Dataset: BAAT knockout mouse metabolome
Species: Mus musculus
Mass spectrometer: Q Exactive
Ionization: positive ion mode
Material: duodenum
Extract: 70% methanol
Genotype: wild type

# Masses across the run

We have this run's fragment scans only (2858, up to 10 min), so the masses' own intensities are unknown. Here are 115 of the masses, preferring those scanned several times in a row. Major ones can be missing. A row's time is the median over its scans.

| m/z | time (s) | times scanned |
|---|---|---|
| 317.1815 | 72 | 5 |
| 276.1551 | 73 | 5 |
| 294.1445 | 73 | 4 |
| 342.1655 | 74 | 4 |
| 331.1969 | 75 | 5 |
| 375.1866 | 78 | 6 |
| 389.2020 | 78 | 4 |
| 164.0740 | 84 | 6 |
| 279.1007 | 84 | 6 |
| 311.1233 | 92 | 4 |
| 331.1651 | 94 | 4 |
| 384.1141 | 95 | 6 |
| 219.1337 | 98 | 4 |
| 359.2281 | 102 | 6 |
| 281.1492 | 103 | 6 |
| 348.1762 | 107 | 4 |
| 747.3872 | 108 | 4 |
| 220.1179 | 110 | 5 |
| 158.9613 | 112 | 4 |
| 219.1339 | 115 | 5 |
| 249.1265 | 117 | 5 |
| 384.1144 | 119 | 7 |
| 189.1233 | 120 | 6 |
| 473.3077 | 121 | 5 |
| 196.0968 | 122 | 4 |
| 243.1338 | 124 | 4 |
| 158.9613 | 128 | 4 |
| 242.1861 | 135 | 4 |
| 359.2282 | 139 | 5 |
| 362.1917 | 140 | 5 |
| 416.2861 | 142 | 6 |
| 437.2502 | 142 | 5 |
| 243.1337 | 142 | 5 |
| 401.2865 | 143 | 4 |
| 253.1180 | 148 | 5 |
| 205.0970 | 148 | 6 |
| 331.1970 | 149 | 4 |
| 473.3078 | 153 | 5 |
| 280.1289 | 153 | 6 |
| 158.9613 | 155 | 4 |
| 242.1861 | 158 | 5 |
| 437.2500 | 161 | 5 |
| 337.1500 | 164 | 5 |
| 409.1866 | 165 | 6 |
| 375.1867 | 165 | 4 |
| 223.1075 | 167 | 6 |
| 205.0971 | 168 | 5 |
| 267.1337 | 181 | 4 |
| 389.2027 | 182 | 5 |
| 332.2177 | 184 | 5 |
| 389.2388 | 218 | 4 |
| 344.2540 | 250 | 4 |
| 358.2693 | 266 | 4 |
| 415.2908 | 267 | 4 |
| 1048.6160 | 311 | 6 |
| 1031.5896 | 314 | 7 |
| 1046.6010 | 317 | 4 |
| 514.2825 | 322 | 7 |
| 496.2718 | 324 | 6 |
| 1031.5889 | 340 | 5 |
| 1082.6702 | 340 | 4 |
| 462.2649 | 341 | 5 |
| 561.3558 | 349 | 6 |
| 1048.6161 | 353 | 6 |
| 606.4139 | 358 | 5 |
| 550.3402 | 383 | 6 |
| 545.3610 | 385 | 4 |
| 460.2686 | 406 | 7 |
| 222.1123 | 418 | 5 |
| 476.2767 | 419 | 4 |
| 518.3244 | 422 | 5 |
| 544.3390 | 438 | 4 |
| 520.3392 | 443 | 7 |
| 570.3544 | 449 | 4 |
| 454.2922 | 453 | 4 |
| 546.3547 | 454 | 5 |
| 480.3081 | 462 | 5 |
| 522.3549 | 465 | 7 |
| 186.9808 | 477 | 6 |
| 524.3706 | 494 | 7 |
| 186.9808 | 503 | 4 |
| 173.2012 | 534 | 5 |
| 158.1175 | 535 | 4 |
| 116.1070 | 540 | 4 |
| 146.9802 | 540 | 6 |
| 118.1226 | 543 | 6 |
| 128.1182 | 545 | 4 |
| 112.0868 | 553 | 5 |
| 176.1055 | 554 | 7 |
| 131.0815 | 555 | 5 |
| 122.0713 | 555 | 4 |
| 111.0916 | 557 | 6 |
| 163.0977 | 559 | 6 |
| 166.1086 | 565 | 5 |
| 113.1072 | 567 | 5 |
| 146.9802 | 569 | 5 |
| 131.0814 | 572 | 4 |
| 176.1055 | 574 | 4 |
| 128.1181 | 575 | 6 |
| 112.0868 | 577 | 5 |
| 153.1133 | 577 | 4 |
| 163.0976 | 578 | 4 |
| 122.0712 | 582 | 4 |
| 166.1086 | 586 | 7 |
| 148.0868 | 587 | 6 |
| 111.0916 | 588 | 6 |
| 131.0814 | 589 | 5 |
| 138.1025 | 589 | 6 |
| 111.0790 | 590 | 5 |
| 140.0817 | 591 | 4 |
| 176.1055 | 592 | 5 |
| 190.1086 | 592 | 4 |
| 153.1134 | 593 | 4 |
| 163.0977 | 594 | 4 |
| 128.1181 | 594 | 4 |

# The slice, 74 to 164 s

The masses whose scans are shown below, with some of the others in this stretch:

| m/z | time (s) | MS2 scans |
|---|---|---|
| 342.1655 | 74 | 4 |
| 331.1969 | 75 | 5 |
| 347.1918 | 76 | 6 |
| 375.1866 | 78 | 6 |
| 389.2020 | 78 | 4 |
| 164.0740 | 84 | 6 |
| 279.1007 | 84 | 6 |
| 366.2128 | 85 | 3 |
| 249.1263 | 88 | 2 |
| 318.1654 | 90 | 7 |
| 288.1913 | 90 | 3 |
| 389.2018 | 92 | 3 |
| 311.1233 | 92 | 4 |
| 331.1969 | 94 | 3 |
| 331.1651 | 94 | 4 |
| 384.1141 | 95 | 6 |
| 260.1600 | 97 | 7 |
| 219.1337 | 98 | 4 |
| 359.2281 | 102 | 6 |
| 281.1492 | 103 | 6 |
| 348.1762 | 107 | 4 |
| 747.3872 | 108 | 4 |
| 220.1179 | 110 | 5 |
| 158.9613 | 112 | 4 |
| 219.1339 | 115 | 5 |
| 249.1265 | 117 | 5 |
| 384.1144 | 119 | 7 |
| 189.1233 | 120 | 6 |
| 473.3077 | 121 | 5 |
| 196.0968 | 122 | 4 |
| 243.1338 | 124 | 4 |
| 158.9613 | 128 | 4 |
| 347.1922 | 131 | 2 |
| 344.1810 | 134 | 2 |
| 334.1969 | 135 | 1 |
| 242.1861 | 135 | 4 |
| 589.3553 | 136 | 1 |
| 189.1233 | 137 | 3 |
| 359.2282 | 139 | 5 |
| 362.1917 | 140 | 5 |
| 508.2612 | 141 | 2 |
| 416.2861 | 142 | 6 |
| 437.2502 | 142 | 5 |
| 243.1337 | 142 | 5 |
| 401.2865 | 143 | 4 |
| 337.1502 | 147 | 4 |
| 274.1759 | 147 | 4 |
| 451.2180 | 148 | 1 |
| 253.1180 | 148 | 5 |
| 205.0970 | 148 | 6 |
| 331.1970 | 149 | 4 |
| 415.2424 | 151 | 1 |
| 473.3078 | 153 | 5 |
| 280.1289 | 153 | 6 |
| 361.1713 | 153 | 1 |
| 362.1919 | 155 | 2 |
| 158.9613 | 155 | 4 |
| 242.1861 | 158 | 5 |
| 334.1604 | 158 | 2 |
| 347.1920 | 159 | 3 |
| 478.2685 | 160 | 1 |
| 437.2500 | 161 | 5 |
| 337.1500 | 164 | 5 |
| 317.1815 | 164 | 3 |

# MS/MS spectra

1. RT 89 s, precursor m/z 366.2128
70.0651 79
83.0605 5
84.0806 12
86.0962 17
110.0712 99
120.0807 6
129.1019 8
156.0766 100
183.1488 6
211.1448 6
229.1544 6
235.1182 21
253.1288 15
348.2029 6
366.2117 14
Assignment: C17H28N5O4+; most likely C17H27N5O4 as [M+H]+. No structure assigned.
Structure candidates for C17H27N5O4 [M+H]+, most likely first: CC(C)CC(N)C(=O)N1CCCC1C(=O)NC(Cc1cnc[nH]1)C(=O)O 49%; CCC(C)C(N)C(=O)N1CCCC1C(=O)NC(Cc1cnc[nH]1)C(=O)O 6%; not listed 45%
Annotated peaks: 70.0651: C4H8N+; 83.0605: C4H7N2+; 84.0806: C5H10N+; 86.0962: C5H12N+; 110.0712: C5H8N3+; 120.0807: C8H10N+; 129.1019: C6H13N2O+; 156.0766: C6H10N3O2+; 183.1488: C10H19N2O+ loss of C7H9N3O3; 211.1448: C11H19N2O2+ loss of C6H9N3O2; 229.1544: C11H21N2O3+ loss of C6H7N3O; 235.1182: C11H15N4O2+ loss of C6H13NO2; 253.1288: C11H17N4O3+ loss of C6H11NO; 348.2029: C17H26N5O3+ loss of H2O; 366.2117: C17H28N5O4+ (precursor)

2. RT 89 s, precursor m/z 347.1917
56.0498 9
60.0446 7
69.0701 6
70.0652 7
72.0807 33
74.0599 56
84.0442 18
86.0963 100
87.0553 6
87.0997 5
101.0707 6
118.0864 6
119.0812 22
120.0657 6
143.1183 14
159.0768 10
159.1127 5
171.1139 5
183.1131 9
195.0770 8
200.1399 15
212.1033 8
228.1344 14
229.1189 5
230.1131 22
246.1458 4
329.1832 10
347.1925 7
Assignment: C14H27N4O6+; most likely C14H26N4O6 as [M+H]+. No structure assigned.
Annotated peaks: 56.0498: C3H6N+; 60.0446: C2H6NO+; 69.0701: C5H9+; 70.0652: C4H8N+; 72.0807: C4H10N+; 74.0599: C3H8NO+; 84.0442: C4H6NO+; 86.0963: C5H12N+; 87.0553: C3H7N2O+; 101.0707: C4H9N2O+; 118.0864: C5H12NO2+; 119.0812: C4H11N2O2+; 120.0657: C4H10NO3+; 143.1183: C7H15N2O+; 159.0768: C6H11N2O3+ loss of C8H16N2O3; 159.1127: C7H15N2O2+ loss of C7H12N2O4; 183.1131: C9H15N2O2+ loss of C5H12N2O4; 200.1399: C9H18N3O2+ loss of C5H9NO4; 212.1033: C9H14N3O3+ loss of C5H13NO3; 228.1344: C10H18N3O3+ loss of C4H9NO3; 229.1189: C10H17N2O4+ loss of C4H10N2O2; 230.1131: C9H16N3O4+ loss of C5H11NO2; 347.1925: C14H27N4O6+ (precursor)

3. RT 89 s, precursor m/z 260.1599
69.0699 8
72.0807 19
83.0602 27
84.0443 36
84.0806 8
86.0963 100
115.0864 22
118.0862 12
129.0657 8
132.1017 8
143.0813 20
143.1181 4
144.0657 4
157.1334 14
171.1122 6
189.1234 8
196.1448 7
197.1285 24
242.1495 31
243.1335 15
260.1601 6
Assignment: C11H22N3O4+; most likely C11H21N3O4 as [M+H]+. No structure assigned. Likely class: Carboxylic acids and derivatives.
Structure candidates for C11H21N3O4 [M+H]+, most likely first: Gln-Ile, CCC(C)C(NC(=O)C(N)CCC(N)=O)C(=O)O 12%; not listed 88%
Annotated peaks: 69.0699: C5H9+ loss of C6H13N3O4; 72.0807: C4H10N+ loss of C7H12N2O4; 83.0602: C4H7N2+ loss of C7H15NO4; 84.0443: C4H6NO+ loss of C7H16N2O3; 84.0806: C5H10N+ loss of C6H12N2O4; 86.0963: C5H12N+ loss of C6H10N2O4; 115.0864: C5H11N2O+ loss of C6H11NO3; 118.0862: C5H12NO2+ loss of C6H10N2O2; 129.0657: C5H9N2O2+ loss of C6H13NO2; 132.1017: C6H14NO2+ loss of C5H8N2O2; 143.0813: C6H11N2O2+ loss of C5H11NO2; 143.1181: C7H15N2O+ loss of C4H7NO3; 144.0657: C6H10NO3+ loss of C5H12N2O; 157.1334: C8H17N2O+ loss of C3H5NO3; 171.1122: C8H15N2O2+ loss of C3H7NO2; 189.1234: C8H17N2O3+ loss of C3H5NO; 196.1448: C10H18N3O+ loss of CH2O2 + H2O; 197.1285: C10H17N2O2+ loss of CH5NO2; 242.1495: C11H20N3O3+ loss of H2O; 243.1335: C11H19N2O4+ loss of NH3; 260.1601: C11H22N3O4+ (precursor)

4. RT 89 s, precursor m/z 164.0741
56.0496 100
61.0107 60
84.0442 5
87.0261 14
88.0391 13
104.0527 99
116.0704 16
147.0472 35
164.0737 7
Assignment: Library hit: Methionine methyl ester; C6H13NO2S; [M+H]+; COC(=O)C(N)CCSC. Compound class: Carboxylic acids and derivatives.
Annotated peaks: 56.0496: C3H6N+ loss of C3H8O2S; 61.0107: C2H5S+ loss of C4H9NO2; 84.0442: C4H6NO+; 87.0261: C4H7S+ loss of C2H7NO2; 88.0391: C3H6NO2+ loss of C3H8S; 104.0527: C4H10NS+ loss of C2H4O2; 116.0704: C5H10NO2+ loss of CH4S; 147.0472: C6H11O2S+ loss of NH3; 164.0737: C6H14NO2S+ (precursor)

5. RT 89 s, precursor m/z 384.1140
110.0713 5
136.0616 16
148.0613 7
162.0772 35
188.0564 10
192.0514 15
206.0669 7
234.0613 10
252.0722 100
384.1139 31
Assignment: [M+H]+, C14H17N5O8, O=C(O)CC(Nc1ncnc2c1ncn2C1OC(CO)C(O)C1O)C(=O)O, S-N6-succinyladenosine [level 2]. Belongs to Purine nucleosides.
Annotated peaks: 136.0616: C5H6N5+ protonated adenine; 148.0613: C6H6N5+; 162.0772: C7H8N5+; 188.0564: C8H6N5O+ loss of C6H12O7; 192.0514: C7H6N5O2+ loss of C7H12O6; 206.0669: C8H8N5O2+ loss of C6H10O6; 252.0722: C9H10N5O4+ loss of C5H8O4; 384.1139: C14H18N5O8+ (precursor)

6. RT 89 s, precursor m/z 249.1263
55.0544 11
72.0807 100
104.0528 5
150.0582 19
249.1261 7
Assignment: Level 2: C10H20N2O3S | [M+H]+ | CSCCC(NC(=O)C(N)C(C)C)C(=O)O. (Organic acids and derivatives / Carboxylic acids and derivatives).
Annotated peaks: 55.0544: C4H7+ loss of C6H14N2O3S; 72.0807: C4H10N+ valine immonium; 104.0528: C4H10NS+ loss of C6H11NO3; 150.0582: C5H12NO2S+ loss of C5H9NO; 249.1261: C10H21N2O3S+ (precursor)

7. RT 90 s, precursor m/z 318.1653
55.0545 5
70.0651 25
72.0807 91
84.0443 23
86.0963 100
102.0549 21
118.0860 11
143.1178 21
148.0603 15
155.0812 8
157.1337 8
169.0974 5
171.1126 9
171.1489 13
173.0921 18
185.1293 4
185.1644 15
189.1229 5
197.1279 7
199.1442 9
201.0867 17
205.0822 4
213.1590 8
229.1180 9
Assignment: C13H24N3O6+; most likely C13H23N3O6 as [M+H]+. No structure assigned.
Structure candidates for C13H23N3O6 [M+H]+, most likely first: Ala-Val-Glu, CC(N)C(=O)NC(C(=O)NC(CCC(=O)O)C(=O)O)C(C)C 9%; Val-Ala-Glu, CC(NC(=O)C(N)C(C)C)C(=O)NC(CCC(=O)O)C(=O)O 7%; Gly-Ile-Glu, CCC(C)C(NC(=O)CN)C(=O)NC(CCC(=O)O)C(=O)O 3%; not listed 81%
Annotated peaks: 55.0545: C4H7+; 70.0651: C4H8N+; 72.0807: C4H10N+; 84.0443: C4H6NO+; 86.0963: C5H12N+; 102.0549: C4H8NO2+; 118.0860: C5H12NO2+; 143.1178: C7H15N2O+ loss of C6H9NO5; 148.0603: C5H10NO4+ loss of C8H14N2O2; 155.0812: C7H11N2O2+ loss of C6H13NO4; 157.1337: C8H17N2O+ loss of C5H7NO5; 169.0974: C8H13N2O2+ loss of C5H11NO4; 171.1126: C8H15N2O2+ loss of C5H9NO4; 171.1489: C9H19N2O+ loss of C4H5NO5; 173.0921: C7H13N2O3+ loss of C6H11NO3; 185.1644: C10H21N2O+ loss of C3H3NO5; 189.1229: C8H17N2O3+ loss of C5H7NO3; 197.1279: C10H17N2O2+ loss of C3H7NO4; 199.1442: C10H19N2O2+ loss of C3H5NO4; 201.0867: C8H13N2O4+ loss of C5H11NO2; 205.0822: C7H13N2O5+ loss of C6H11NO; 213.1590: C11H21N2O2+ loss of C2H3NO4; 229.1180: C10H17N2O4+ loss of C3H7NO2

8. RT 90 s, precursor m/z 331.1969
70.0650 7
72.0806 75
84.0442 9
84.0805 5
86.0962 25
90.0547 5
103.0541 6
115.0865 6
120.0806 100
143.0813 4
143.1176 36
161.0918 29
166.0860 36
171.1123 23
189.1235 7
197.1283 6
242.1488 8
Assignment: Tentative composition C14H27N4O5+.
Annotated peaks: 70.0650: C4H8N+; 72.0806: C4H10N+; 84.0442: C4H6NO+; 84.0805: C5H10N+; 86.0962: C5H12N+; 90.0547: C3H8NO2+; 103.0541: C8H7+; 115.0865: C5H11N2O+; 120.0806: C8H10N+; 143.0813: C6H11N2O2+ loss of C8H16N2O3; 143.1176: C7H15N2O+ loss of C7H12N2O4; 161.0918: C6H13N2O3+ loss of C8H14N2O2; 166.0860: C9H12NO2+ loss of C5H15N3O3; 171.1123: C8H15N2O2+ loss of C6H12N2O3; 189.1235: C8H17N2O3+ loss of C6H10N2O2; 197.1283: C10H17N2O2+ loss of C4H10N2O3; 242.1488: C11H20N3O3+ loss of C3H7NO2

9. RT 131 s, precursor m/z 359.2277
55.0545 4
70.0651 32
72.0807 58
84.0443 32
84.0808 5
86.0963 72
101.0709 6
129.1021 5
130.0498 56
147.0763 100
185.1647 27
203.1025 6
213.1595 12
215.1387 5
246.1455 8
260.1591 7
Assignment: C16H31N4O5+; most likely C16H30N4O5 as [M+H]+. No structure assigned. Likely class: Polypeptides.
Structure candidates for C16H30N4O5 [M+H]+, most likely first: Val-Leu-Gln, CC(C)CC(NC(=O)C(N)C(C)C)C(=O)NC(CCC(N)=O)C(=O)O 21%; Val-Ile-Gln, CCC(C)C(NC(=O)C(N)C(C)C)C(=O)NC(CCC(N)=O)C(=O)O 12%; not listed 67%
Annotated peaks: 55.0545: C4H7+; 70.0651: C4H8N+; 72.0807: C4H10N+; 84.0443: C4H6NO+; 84.0808: C5H10N+; 86.0963: C5H12N+; 101.0709: C4H9N2O+; 129.1021: C6H13N2O+; 130.0498: C5H8NO3+; 147.0763: C5H11N2O3+; 185.1647: C10H21N2O+ loss of C6H10N2O4; 203.1025: C8H15N2O4+ loss of C8H16N2O; 213.1595: C11H21N2O2+ loss of C5H10N2O3; 215.1387: C10H19N2O3+ loss of C6H12N2O2; 246.1455: C10H20N3O4+ loss of C6H11NO

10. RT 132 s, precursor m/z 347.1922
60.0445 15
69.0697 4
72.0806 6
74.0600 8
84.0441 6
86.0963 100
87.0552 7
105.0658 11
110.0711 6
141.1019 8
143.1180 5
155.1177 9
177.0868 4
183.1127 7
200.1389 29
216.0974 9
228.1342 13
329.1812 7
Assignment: [M+H]+ of C14H26N4O6; a weak lead is Ser-Gln-Ile, CCC(C)C(NC(=O)C(CCC(N)=O)NC(=O)C(N)CO)C(=O)O or something close to it. Likely class: Carboxylic acids and derivatives. A better scan would help confirm this.
Structure candidates for C14H26N4O6 [M+H]+, most likely first: Ser-Gln-Ile, CCC(C)C(NC(=O)C(CCC(N)=O)NC(=O)C(N)CO)C(=O)O 11%; Ser-Gln-Leu, CC(C)CC(NC(=O)C(CCC(N)=O)NC(=O)C(N)CO)C(=O)O 8%; not listed 81%
Annotated peaks: 60.0445: C2H6NO+; 69.0697: C5H9+; 72.0806: C4H10N+; 74.0600: C3H8NO+; 84.0441: C4H6NO+; 86.0963: C5H12N+; 87.0552: C3H7N2O+; 105.0658: C3H9N2O2+; 110.0711: C5H8N3+; 141.1019: C7H13N2O+; 143.1180: C7H15N2O+; 155.1177: C8H15N2O+ loss of C6H12N2O5; 177.0868: C6H13N2O4+ loss of C8H14N2O2; 183.1127: C9H15N2O2+ loss of C5H12N2O4; 200.1389: C9H18N3O2+ loss of C5H9NO4; 216.0974: C8H14N3O4+ loss of C6H13NO2; 228.1342: C10H18N3O3+ loss of C4H9NO3; 329.1812: C14H25N4O5+ loss of H2O

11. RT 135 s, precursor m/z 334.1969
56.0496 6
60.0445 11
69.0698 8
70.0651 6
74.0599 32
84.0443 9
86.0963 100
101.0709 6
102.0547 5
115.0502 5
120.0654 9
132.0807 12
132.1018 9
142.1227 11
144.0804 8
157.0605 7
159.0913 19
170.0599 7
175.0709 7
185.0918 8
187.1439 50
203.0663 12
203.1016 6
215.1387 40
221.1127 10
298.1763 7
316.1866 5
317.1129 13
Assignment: C14H28N3O6+; most likely C14H27N3O6 as [M+H]+. No structure assigned.
Structure candidates for C14H27N3O6 [M+H]+, most likely first: Ile-Thr-Thr, CCC(C)C(N)C(=O)NC(C(=O)NC(C(=O)O)C(C)O)C(C)O 18%; not listed 82%
Annotated peaks: 56.0496: C3H6N+; 60.0445: C2H6NO+; 69.0698: C5H9+; 70.0651: C4H8N+; 74.0599: C3H8NO+; 84.0443: C4H6NO+; 86.0963: C5H12N+; 101.0709: C4H9N2O+; 102.0547: C4H8NO2+; 115.0502: C4H7N2O2+; 120.0654: C4H10NO3+; 132.0807: C9H10N+; 132.1018: C6H14NO2+; 142.1227: C8H16NO+ loss of C6H12N2O5; 144.0804: C10H10N+; 157.0605: C6H9N2O3+ loss of C8H19NO3; 159.0913: C10H11N2+; 170.0599: C11H8NO+; 175.0709: C6H11N2O4+ loss of C8H17NO2; 185.0918: C8H13N2O3+ loss of C6H15NO3; 187.1439: C9H19N2O2+ loss of C5H9NO4; 203.0663: C7H11N2O5+ loss of C7H17NO; 203.1016: C8H15N2O4+ loss of C6H13NO2; 215.1387: C10H19N2O3+ loss of C4H9NO3; 221.1127: C8H17N2O5+ loss of C6H11NO; 298.1763: C14H24N3O4+ loss of 2 H2O; 316.1866: C14H26N3O5+ loss of H2O

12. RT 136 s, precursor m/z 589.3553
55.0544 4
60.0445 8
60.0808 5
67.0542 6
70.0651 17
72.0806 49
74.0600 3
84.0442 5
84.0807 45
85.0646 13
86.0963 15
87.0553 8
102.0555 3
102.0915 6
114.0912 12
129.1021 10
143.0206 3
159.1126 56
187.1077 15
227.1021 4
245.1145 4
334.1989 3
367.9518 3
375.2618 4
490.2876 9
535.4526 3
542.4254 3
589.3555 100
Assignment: Tentative composition C26H49N6O9+. Another ion of the same compound would help confirm this.
Annotated peaks: 55.0544: C4H7+; 60.0445: C2H6NO+; 60.0808: C3H10N+; 67.0542: C5H7+; 70.0651: C4H8N+; 72.0806: C4H10N+; 74.0600: C3H8NO+; 84.0442: C4H6NO+; 84.0807: C5H10N+; 85.0646: C5H9O+; 86.0963: C5H12N+; 87.0553: C3H7N2O+; 102.0555: C4H8NO2+; 102.0915: C5H12NO+; 114.0912: C6H12NO+; 129.1021: C6H13N2O+; 159.1126: C7H15N2O2+; 187.1077: C8H15N2O3+; 227.1021: C10H15N2O4+; 245.1145: C11H13N6O+; 490.2876: C21H40N5O8+ loss of C5H9NO; 589.3555: C26H49N6O9+ (precursor)

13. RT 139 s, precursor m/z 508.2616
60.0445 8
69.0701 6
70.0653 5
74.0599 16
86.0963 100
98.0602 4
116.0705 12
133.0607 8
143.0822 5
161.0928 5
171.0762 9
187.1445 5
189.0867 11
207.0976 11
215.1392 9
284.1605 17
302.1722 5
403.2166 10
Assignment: C20H38N5O10+; most likely C20H37N5O10 as [M+H]+. No structure assigned.
Annotated peaks: 60.0445: C2H6NO+; 69.0701: C5H9+; 70.0653: C4H8N+; 74.0599: C3H8NO+; 86.0963: C5H12N+; 98.0602: C5H8NO+; 116.0705: C5H10NO2+; 133.0607: C4H9N2O3+; 143.0822: C6H11N2O2+; 161.0928: C6H13N2O3+; 171.0762: C7H11N2O3+; 187.1445: C9H19N2O2+; 189.0867: C7H13N2O4+; 207.0976: C7H15N2O5+; 215.1392: C10H19N2O3+; 284.1605: C13H22N3O4+

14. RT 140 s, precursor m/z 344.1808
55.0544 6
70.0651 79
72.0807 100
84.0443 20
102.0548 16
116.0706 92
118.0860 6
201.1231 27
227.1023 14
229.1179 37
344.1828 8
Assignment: C15H26N3O6+; most likely C15H25N3O6 as [M+H]+. No structure assigned. Likely class: Carboxylic acids and derivatives.
Annotated peaks: 55.0544: C4H7+; 70.0651: C4H8N+; 72.0807: C4H10N+; 84.0443: C4H6NO+; 102.0548: C4H8NO2+; 116.0706: C5H10NO2+; 118.0860: C5H12NO2+; 201.1231: C9H17N2O3+ loss of C6H9NO3; 227.1023: C10H15N2O4+ loss of C5H11NO2; 229.1179: C10H17N2O4+ loss of C5H9NO2; 344.1828: C15H26N3O6+ (precursor)

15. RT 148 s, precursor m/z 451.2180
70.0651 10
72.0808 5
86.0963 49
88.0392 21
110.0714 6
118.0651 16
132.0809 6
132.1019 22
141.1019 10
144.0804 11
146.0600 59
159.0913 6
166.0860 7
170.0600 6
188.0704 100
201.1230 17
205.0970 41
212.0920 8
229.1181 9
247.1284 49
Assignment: By mass alone: 159.0913 C10H11N2+, 144.0804 C10H10N+, 141.1019 C7H13N2O+, 132.1019 C6H14NO2+, 132.0809 C9H10N+, 118.0651 C8H8N+, 110.0714 C5H8N3+, 88.0392 C3H6NO2+, 86.0963 C5H12N+, 70.0651 C4H8N+. Often a marker: 86.0963 (leucine or isoleucine immonium); isomers are possible. Candidate ion formulas, none certain: C21H31N4O7+, score 0.47. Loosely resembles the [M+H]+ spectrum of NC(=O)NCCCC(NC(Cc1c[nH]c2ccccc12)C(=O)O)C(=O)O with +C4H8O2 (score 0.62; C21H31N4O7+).

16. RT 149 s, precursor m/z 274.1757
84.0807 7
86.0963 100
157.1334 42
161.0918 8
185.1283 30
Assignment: C12H24N3O4+; most likely C12H23N3O4 as [M+H]+. No structure assigned. Likely class: Polypeptides.
Structure candidates for C12H23N3O4 [M+H]+, most likely first: Ile-Ala-Ala, CCC(C)C(N)C(=O)NC(C)C(=O)NC(C)C(=O)O 13%; Leu-Ala-Ala, CC(C)CC(N)C(=O)NC(C)C(=O)NC(C)C(=O)O 7%; Ala-Ile-Ala, CCC(C)C(NC(=O)C(C)N)C(=O)NC(C)C(=O)O 5%; Ala-Leu-Ala, CC(C)CC(NC(=O)C(C)N)C(=O)NC(C)C(=O)O 3%; not listed 72%
Annotated peaks: 84.0807: C5H10N+ loss of C7H14N2O4; 86.0963: C5H12N+ loss of C7H12N2O4; 157.1334: C8H17N2O+ loss of C4H7NO3; 161.0918: C6H13N2O3+ loss of C6H11NO; 185.1283: C9H17N2O2+ loss of C3H7NO2

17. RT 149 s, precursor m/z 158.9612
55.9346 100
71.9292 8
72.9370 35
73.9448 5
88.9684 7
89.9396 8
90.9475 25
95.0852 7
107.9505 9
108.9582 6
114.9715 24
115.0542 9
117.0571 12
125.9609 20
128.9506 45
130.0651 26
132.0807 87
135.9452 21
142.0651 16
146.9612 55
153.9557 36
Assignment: Likely inorganic or metal-containing ion.

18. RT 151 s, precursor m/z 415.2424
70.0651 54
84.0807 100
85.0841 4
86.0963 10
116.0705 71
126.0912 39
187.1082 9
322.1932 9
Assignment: By mass alone: 126.0912 C7H12NO+, 116.0705 C5H10NO2+, 86.0963 C5H12N+, 84.0807 C5H10N+, 70.0651 C4H8N+. Often a marker: 84.0807 (lysine or pipecolate immonium), 70.0651 (proline immonium); isomers are possible. Candidate ion formulas, none certain: C20H35N2O7+, score 0.12.

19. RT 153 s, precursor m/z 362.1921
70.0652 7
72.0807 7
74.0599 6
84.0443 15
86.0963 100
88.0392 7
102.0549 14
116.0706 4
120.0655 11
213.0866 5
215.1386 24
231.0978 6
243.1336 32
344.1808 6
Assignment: [M+H]+ of C15H27N3O7; a weak lead is Ile-Glu-Thr, CCC(C)C(N)C(=O)NC(CCC(=O)O)C(=O)NC(C(=O)O)C(C)O or something close to it. Likely class: Polypeptides.
Structure candidates for C15H27N3O7 [M+H]+, most likely first: Ile-Glu-Thr, CCC(C)C(N)C(=O)NC(CCC(=O)O)C(=O)NC(C(=O)O)C(C)O 39%; Leu-Glu-Thr, CC(C)CC(N)C(=O)NC(CCC(=O)O)C(=O)NC(C(=O)O)C(C)O 7%; not listed 54%
Annotated peaks: 70.0652: C4H8N+; 72.0807: C4H10N+; 74.0599: C3H8NO+; 84.0443: C4H6NO+; 86.0963: C5H12N+; 88.0392: C3H6NO2+; 102.0549: C4H8NO2+; 116.0706: C5H10NO2+; 120.0655: C4H10NO3+; 213.0866: C9H13N2O4+ loss of C6H15NO3; 215.1386: C10H19N2O3+ loss of C5H9NO4; 231.0978: C9H15N2O5+ loss of C6H13NO2; 243.1336: C11H19N2O4+ loss of C4H9NO3; 344.1808: C15H26N3O6+ loss of H2O

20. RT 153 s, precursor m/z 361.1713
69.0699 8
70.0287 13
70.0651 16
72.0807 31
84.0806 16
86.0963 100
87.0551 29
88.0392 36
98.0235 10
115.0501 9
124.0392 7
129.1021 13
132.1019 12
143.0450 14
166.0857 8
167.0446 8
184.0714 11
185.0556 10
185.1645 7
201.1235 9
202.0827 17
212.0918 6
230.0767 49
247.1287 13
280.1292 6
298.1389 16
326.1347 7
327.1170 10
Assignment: C14H25N4O7+; most likely C14H24N4O7 as [M+H]+. No structure assigned. Likely class: Polypeptides.
Annotated peaks: 69.0699: C5H9+; 70.0287: C3H4NO+; 70.0651: C4H8N+; 72.0807: C4H10N+; 84.0806: C5H10N+; 86.0963: C5H12N+; 87.0551: C3H7N2O+; 88.0392: C3H6NO2+; 98.0235: C4H4NO2+; 115.0501: C4H7N2O2+; 124.0392: C6H6NO2+; 129.1021: C6H13N2O+; 132.1019: C6H14NO2+; 143.0450: C5H7N2O3+; 166.0857: C9H12NO2+ loss of C5H13N3O5; 167.0446: C7H7N2O3+ loss of C7H18N2O4; 184.0714: C7H10N3O3+ loss of C7H15NO4; 185.0556: C7H9N2O4+ loss of C7H16N2O3; 185.1645: C10H21N2O+ loss of C4H4N2O6; 201.1235: C9H17N2O3+ loss of C5H8N2O4; 202.0827: C7H12N3O4+ loss of C7H13NO3; 212.0918: C10H14NO4+ loss of C4H11N3O3; 230.0767: C8H12N3O5+ loss of C6H13NO2; 247.1287: C10H19N2O5+ loss of C4H6N2O2; 280.1292: C13H18N3O4+; 298.1389: C13H20N3O5+ loss of CH5NO2; 326.1347: C14H20N3O6+ loss of H2O + NH3

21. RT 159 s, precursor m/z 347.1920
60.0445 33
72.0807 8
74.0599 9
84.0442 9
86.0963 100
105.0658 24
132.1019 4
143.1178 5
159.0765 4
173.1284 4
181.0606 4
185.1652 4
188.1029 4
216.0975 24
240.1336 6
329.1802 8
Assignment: [M+H]+ of C14H26N4O6; a weak lead is Ser-Gln-Ile, CCC(C)C(NC(=O)C(CCC(N)=O)NC(=O)C(N)CO)C(=O)O or something close to it. Likely class: Carboxylic acids and derivatives.
Structure candidates for C14H26N4O6 [M+H]+, most likely first: Ser-Gln-Ile, CCC(C)C(NC(=O)C(CCC(N)=O)NC(=O)C(N)CO)C(=O)O 13%; Ser-Gln-Leu, CC(C)CC(NC(=O)C(CCC(N)=O)NC(=O)C(N)CO)C(=O)O 10%; not listed 77%
Annotated peaks: 60.0445: C2H6NO+; 72.0807: C4H10N+; 74.0599: C3H8NO+; 84.0442: C4H6NO+; 86.0963: C5H12N+; 105.0658: C3H9N2O2+; 132.1019: C6H14NO2+; 143.1178: C7H15N2O+; 159.0765: C6H11N2O3+ loss of C8H16N2O3; 173.1284: C8H17N2O2+ loss of C6H10N2O4; 181.0606: C8H9N2O3+; 185.1652: C10H21N2O+ loss of C4H6N2O5; 188.1029: C7H14N3O3+ loss of C7H13NO3; 216.0975: C8H14N3O4+ loss of C6H13NO2; 240.1336: C11H18N3O3+ loss of C3H9NO3

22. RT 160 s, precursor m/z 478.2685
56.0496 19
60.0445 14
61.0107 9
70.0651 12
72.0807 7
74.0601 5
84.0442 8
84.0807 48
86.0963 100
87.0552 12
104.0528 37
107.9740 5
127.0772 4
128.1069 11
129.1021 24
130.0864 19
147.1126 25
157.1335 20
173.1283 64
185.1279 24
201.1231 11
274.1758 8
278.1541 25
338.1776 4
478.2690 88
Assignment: C20H40N5O6S+; most likely C20H39N5O6S as [M+H]+. No structure assigned.
Annotated peaks: 56.0496: C3H6N+; 60.0445: C2H6NO+; 61.0107: C2H5S+; 70.0651: C4H8N+; 72.0807: C4H10N+; 74.0601: C3H8NO+; 84.0442: C4H6NO+; 84.0807: C5H10N+; 86.0963: C5H12N+; 87.0552: C3H7N2O+; 104.0528: C4H10NS+; 107.9740: CH2NO3S+; 128.1069: C7H14NO+; 129.1021: C6H13N2O+; 130.0864: C6H12NO2+; 147.1126: C6H15N2O2+; 157.1335: C8H17N2O+; 173.1283: C8H17N2O2+; 185.1279: C9H17N2O2+; 201.1231: C9H17N2O3+; 274.1758: C12H24N3O4+; 338.1776: C18H28NO3S+; 478.2690: C20H40N5O6S+ (precursor)

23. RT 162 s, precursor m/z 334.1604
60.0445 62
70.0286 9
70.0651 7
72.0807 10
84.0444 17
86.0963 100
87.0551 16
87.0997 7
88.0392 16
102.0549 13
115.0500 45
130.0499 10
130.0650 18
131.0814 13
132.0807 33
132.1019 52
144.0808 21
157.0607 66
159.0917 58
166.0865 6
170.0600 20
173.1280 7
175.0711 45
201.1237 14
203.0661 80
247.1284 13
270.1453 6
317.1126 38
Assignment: [M+H]+ of C13H23N3O7; a weak lead is Ser-Asp-Ile, CCC(C)C(NC(=O)C(CC(=O)O)NC(=O)C(N)CO)C(=O)O or something close to it. Likely class: Polypeptides.
Structure candidates for C13H23N3O7 [M+H]+, most likely first: Ser-Asp-Ile, CCC(C)C(NC(=O)C(CC(=O)O)NC(=O)C(N)CO)C(=O)O 28%; Ser-Asp-Leu, CC(C)CC(NC(=O)C(CC(=O)O)NC(=O)C(N)CO)C(=O)O 7%; not listed 65%
Annotated peaks: 60.0445: C2H6NO+; 70.0286: C3H4NO+; 70.0651: C4H8N+; 72.0807: C4H10N+; 84.0444: C4H6NO+; 86.0963: C5H12N+; 87.0551: C3H7N2O+; 88.0392: C3H6NO2+; 102.0549: C4H8NO2+; 115.0500: C4H7N2O2+; 130.0499: C5H8NO3+; 130.0650: C9H8N+; 131.0814: C5H11N2O2+; 132.0807: C9H10N+; 132.1019: C6H14NO2+; 144.0808: C10H10N+; 157.0607: C6H9N2O3+ loss of C7H15NO4; 159.0917: C10H11N2+; 166.0865: C9H12NO2+ loss of C4H12N2O5; 170.0600: C11H8NO+; 173.1280: C8H17N2O2+ loss of C5H7NO5; 175.0711: C6H11N2O4+ loss of C7H13NO3; 201.1237: C9H17N2O3+ loss of C4H7NO4; 203.0661: C7H11N2O5+ loss of C6H13NO2; 247.1284: C10H19N2O5+ loss of C3H5NO2; 270.1453: C12H20N3O4+ loss of CH2O2 + H2O

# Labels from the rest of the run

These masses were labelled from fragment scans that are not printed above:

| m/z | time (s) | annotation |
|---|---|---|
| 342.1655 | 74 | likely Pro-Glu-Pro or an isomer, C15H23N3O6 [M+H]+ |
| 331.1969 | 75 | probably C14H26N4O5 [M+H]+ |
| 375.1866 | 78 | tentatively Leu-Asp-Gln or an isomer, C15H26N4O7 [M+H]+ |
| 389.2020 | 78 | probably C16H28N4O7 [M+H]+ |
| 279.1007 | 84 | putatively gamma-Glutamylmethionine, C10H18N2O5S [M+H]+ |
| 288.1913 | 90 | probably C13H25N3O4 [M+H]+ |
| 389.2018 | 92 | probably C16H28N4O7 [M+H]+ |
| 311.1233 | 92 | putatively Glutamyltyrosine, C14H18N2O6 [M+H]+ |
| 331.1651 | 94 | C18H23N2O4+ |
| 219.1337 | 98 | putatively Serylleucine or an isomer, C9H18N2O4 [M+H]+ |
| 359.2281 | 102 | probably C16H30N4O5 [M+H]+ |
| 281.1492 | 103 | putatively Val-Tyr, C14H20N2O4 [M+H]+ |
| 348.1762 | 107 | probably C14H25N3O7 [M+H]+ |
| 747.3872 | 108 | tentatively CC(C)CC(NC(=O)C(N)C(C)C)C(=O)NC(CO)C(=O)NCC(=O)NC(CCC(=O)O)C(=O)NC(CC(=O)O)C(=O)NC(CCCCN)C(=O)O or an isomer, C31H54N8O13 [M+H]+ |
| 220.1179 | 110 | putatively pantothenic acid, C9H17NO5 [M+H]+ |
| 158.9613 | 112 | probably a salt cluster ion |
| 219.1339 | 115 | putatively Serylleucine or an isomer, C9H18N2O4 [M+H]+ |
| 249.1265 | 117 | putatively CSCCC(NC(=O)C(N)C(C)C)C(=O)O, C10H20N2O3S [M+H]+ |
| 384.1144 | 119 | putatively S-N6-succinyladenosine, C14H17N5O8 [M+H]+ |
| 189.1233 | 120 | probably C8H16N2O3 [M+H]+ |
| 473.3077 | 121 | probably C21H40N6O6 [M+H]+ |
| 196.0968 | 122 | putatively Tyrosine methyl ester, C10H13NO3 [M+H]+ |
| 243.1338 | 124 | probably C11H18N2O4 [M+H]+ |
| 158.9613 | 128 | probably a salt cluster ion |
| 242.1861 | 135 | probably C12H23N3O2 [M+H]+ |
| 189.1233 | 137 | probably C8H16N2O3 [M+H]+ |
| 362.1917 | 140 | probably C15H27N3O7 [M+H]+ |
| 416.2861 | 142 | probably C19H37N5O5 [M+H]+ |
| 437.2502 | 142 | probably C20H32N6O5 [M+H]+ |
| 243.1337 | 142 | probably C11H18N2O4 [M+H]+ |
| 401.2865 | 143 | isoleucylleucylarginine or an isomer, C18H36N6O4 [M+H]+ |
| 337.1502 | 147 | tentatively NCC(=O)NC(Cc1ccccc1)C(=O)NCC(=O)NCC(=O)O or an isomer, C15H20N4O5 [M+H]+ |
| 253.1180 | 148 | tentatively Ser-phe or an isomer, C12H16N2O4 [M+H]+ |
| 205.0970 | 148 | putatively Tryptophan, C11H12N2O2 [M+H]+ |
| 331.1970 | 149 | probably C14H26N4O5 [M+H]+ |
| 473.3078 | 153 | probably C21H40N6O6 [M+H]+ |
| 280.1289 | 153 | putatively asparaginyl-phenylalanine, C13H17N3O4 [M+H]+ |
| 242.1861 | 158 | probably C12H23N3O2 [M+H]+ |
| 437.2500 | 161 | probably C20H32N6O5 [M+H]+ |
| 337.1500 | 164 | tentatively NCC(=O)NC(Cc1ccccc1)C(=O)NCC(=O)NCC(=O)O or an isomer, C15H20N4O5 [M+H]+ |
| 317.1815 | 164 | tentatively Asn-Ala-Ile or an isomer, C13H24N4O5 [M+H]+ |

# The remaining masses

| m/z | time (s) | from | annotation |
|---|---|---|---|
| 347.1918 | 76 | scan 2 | probably C14H26N4O6 [M+H]+ |
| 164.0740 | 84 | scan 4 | putatively Methionine methyl ester, C6H13NO2S [M+H]+ |
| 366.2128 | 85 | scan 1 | probably C17H27N5O4 [M+H]+ |
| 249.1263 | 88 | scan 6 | putatively CSCCC(NC(=O)C(N)C(C)C)C(=O)O, C10H20N2O3S [M+H]+ |
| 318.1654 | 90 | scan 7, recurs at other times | probably C13H23N3O6 [M+H]+ (perhaps background, or a peak's tail) |
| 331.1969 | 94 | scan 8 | tentatively C14H27N4O5+ |
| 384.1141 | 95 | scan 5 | putatively S-N6-succinyladenosine, C14H17N5O8 [M+H]+ |
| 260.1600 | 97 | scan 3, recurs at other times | probably C11H21N3O4 [M+H]+ (perhaps background, or a peak's tail) |
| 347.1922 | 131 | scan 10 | tentatively Ser-Gln-Ile or an isomer, C14H26N4O6 [M+H]+ |
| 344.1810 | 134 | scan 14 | probably C15H25N3O6 [M+H]+ |
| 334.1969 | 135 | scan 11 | probably C14H27N3O6 [M+H]+ |
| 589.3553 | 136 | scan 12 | tentatively C26H49N6O9+ |
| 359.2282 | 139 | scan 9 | probably C16H30N4O5 [M+H]+ |
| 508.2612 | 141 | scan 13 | probably C20H37N5O10 [M+H]+ |
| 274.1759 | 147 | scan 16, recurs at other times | probably C12H23N3O4 [M+H]+ (perhaps background, or a peak's tail) |
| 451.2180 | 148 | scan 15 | unknown |
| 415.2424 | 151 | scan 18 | unknown |
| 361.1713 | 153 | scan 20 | probably C14H24N4O7 [M+H]+ |
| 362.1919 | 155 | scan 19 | tentatively Ile-Glu-Thr or an isomer, C15H27N3O7 [M+H]+ |
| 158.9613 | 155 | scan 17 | probably an inorganic or metal-containing ion |
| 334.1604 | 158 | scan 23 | tentatively Ser-Asp-Ile or an isomer, C13H23N3O7 [M+H]+ |
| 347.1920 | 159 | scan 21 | tentatively Ser-Gln-Ile or an isomer, C14H26N4O6 [M+H]+ |
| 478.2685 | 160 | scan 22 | probably C20H39N5O6S [M+H]+ |